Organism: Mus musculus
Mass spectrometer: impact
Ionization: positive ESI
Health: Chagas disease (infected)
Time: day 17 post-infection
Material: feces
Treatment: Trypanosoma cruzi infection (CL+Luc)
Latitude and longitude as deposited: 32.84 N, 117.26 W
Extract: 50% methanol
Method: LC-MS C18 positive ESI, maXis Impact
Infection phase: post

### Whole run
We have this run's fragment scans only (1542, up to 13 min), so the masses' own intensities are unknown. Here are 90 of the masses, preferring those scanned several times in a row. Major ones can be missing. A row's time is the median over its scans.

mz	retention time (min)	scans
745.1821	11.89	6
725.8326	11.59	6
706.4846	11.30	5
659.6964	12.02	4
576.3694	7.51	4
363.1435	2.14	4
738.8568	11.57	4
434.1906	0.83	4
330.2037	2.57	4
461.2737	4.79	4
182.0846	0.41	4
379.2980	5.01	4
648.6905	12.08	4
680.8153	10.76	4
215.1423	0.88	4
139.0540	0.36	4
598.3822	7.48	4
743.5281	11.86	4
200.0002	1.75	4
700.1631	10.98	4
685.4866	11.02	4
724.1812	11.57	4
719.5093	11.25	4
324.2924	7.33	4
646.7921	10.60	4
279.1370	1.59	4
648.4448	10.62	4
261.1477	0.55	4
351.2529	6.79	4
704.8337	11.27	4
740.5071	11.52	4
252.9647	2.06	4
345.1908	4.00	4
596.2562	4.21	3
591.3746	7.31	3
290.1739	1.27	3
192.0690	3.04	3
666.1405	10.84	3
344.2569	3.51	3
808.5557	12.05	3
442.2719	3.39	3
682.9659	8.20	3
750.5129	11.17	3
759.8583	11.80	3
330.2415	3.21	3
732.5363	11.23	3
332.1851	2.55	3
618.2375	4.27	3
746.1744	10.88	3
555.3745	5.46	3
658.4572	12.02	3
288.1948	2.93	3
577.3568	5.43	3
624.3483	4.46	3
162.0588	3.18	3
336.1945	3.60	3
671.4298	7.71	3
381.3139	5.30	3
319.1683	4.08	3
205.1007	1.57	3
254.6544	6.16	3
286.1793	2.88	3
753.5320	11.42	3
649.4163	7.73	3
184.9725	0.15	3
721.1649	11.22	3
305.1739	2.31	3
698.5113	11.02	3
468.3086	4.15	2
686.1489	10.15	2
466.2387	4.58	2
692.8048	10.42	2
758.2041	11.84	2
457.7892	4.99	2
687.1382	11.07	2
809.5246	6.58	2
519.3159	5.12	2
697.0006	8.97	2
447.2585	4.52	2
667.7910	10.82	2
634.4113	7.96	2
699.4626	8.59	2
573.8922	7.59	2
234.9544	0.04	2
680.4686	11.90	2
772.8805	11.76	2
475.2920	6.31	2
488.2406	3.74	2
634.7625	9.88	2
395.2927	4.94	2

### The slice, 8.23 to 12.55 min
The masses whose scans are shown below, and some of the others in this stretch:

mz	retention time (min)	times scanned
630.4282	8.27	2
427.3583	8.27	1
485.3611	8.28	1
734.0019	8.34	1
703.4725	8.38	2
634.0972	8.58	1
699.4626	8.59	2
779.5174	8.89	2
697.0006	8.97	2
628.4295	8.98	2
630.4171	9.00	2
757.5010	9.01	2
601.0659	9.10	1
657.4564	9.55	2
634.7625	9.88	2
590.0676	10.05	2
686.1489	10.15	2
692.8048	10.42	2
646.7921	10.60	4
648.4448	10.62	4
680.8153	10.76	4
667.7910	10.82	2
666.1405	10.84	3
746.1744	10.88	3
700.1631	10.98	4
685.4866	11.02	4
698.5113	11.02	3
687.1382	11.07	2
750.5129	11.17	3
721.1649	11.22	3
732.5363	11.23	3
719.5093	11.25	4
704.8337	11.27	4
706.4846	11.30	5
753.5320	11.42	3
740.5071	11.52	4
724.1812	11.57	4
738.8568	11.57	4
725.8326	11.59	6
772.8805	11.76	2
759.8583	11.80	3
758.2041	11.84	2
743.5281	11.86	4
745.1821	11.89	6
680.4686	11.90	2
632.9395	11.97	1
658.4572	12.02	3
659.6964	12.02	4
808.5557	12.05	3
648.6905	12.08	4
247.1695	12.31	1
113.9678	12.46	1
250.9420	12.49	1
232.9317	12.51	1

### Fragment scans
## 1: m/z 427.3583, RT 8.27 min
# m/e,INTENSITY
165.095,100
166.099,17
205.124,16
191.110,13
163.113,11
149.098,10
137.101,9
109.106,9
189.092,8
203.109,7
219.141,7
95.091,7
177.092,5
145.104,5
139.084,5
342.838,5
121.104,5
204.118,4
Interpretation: Tentative composition C29H47O2+. A better scan would help confirm this. Much of the strong signal is not assigned to this ion.

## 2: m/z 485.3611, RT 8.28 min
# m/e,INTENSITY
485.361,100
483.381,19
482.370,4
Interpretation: The ion is C29H50NaO4+. This ion alone may not settle the call.

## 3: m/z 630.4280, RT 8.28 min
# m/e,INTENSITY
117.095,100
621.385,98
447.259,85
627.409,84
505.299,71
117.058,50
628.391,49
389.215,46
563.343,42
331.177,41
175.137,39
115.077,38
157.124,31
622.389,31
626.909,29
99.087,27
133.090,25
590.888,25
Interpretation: No formula scored well. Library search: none.

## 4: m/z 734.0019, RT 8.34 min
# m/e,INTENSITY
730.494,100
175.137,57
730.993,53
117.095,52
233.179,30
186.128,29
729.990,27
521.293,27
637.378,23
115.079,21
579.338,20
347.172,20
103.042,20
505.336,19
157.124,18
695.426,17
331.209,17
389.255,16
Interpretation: No formula scored well. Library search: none.

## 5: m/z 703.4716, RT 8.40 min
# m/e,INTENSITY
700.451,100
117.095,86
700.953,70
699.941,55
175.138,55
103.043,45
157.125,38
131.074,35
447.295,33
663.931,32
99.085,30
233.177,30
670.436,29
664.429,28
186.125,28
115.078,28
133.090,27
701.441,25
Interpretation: No formula scored well. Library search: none.

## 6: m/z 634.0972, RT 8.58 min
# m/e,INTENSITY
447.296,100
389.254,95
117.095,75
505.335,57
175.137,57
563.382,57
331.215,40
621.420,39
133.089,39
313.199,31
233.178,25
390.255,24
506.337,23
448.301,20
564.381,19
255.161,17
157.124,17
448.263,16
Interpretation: No formula scored well. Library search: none.

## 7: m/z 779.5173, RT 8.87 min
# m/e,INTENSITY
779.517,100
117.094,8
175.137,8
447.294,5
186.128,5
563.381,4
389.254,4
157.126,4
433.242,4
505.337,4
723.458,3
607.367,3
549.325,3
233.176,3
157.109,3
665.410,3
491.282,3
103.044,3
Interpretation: Precursor loses C4H8 to 723.458. No formula scored well. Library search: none.

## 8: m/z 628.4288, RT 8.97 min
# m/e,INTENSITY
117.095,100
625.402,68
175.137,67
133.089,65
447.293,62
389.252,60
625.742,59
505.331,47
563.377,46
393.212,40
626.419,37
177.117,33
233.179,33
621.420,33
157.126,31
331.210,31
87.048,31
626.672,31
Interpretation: Likely siloxane background ion. A better scan would help confirm this. Estimated probability 0.93.

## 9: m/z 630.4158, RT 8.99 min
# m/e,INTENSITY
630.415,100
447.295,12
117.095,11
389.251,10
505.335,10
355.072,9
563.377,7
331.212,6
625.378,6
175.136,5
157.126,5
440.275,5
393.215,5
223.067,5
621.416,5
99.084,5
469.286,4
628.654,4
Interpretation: Likely siloxane background ion. A better scan would help confirm this. Estimated probability 0.93.

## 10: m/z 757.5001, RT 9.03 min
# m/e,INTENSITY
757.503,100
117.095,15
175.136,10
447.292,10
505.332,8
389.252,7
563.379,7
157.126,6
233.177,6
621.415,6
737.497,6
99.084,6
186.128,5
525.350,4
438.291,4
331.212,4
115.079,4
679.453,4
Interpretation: Precursor loses HF to 737.497, C6H6 to 679.453. No formula scored well. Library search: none.

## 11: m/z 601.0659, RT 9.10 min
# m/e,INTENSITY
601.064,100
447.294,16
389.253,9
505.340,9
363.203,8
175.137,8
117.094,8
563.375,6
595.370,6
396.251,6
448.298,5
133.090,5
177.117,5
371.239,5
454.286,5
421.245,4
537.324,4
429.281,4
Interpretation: No formula scored well. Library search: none.

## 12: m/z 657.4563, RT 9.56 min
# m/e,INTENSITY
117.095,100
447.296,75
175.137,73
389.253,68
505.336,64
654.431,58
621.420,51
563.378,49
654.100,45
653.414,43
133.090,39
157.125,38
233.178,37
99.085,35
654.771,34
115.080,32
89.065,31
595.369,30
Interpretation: Tentative composition C34H66NaO10+. The call may need more than this one scan. Much of the strong signal is not assigned to this ion.

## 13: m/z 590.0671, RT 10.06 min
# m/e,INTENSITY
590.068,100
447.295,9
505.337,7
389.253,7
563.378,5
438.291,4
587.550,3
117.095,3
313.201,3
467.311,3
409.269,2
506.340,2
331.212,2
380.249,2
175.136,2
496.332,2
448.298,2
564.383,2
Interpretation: Likely inorganic or metal-containing ion. A better scan would help confirm this. Estimated probability 0.77.

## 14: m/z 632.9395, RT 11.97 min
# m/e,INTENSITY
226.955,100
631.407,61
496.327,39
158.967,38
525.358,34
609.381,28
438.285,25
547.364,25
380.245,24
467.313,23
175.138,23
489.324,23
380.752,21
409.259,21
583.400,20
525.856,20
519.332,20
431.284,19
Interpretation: Likely inorganic or metal-containing ion. A better scan would help confirm this. Estimated probability 0.51.

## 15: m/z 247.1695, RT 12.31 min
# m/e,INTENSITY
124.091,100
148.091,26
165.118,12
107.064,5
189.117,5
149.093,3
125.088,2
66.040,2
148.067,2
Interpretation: Tentative composition C12H19N6+. A better scan would help confirm this. Much of the strong signal is not assigned to this ion.

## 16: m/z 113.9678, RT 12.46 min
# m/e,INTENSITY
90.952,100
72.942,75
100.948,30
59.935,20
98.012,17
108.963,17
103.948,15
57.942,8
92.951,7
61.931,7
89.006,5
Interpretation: Likely inorganic or metal-containing ion. Estimated probability 0.80.

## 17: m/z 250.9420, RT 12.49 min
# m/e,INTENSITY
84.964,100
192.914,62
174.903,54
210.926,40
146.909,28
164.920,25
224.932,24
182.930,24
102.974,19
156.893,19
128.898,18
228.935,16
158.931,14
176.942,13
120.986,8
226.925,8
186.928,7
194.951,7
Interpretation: Likely inorganic or metal-containing ion. Estimated probability 0.80.

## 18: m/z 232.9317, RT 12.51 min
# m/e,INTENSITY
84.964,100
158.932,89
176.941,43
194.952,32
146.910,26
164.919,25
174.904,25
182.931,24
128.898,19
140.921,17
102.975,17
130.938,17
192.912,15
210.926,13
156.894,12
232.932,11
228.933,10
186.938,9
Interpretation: Likely inorganic or metal-containing ion. Estimated probability 0.80.

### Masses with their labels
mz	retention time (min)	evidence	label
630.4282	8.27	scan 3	unknown
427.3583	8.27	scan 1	tentatively C29H47O2+ (the spectrum may be mixed)
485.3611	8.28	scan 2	probably C29H50NaO4+
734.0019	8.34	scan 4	unknown
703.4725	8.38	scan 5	unknown
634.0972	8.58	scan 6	unknown
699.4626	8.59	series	probably a PEG-type polymer or detergent, one of a series 44.026 Da apart in neutral mass
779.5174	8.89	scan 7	unknown
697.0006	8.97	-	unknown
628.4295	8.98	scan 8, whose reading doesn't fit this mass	unknown
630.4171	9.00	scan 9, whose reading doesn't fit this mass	unknown
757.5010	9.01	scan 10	unknown
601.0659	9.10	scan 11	unknown
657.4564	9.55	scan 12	tentatively C34H66NaO10+ (the spectrum may be mixed), in a PEG-type series, so probably a contaminant
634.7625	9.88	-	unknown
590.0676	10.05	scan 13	probably an inorganic or metal-containing ion
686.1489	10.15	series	probably a PEG-type polymer or detergent, one of a series 44.026 Da apart in neutral mass
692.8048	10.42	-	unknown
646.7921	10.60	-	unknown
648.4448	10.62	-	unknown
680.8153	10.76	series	probably a PEG-type polymer or detergent, one of a series 44.026 Da apart in neutral mass
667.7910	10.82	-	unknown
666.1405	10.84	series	probably a PEG-type polymer or detergent, one of a series 44.026 Da apart in neutral mass
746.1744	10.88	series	probably a PEG-type polymer or detergent, one of a series 44.026 Da apart in neutral mass
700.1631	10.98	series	probably a PEG-type polymer or detergent, one of a series 44.026 Da apart in neutral mass
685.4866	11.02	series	probably a PEG-type polymer or detergent, one of a series 44.026 Da apart in neutral mass
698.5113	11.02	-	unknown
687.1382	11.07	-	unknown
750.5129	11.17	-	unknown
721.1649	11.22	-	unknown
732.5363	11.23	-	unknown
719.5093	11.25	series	probably a PEG-type polymer or detergent, one of a series 44.026 Da apart in neutral mass
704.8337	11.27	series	probably a PEG-type polymer or detergent, one of a series 44.026 Da apart in neutral mass
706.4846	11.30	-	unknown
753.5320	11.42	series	probably a PEG-type polymer or detergent, one of a series 44.026 Da apart in neutral mass
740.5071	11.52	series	probably a PEG-type polymer or detergent, one of a series 44.026 Da apart in neutral mass
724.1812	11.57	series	probably a PEG-type polymer or detergent, one of a series 44.026 Da apart in neutral mass
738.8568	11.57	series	probably a PEG-type polymer or detergent, one of a series 44.026 Da apart in neutral mass
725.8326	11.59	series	probably a PEG-type polymer or detergent, one of a series 44.026 Da apart in neutral mass
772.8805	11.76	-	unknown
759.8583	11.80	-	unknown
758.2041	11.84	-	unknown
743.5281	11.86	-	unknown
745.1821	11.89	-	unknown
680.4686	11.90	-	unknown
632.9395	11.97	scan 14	probably an inorganic or metal-containing ion
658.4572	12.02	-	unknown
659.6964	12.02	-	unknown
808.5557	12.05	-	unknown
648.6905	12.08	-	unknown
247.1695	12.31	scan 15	tentatively C12H19N6+ (the spectrum may be mixed)
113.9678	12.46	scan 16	probably an inorganic or metal-containing ion
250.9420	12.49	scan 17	probably an inorganic or metal-containing ion
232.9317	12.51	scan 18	probably an inorganic or metal-containing ion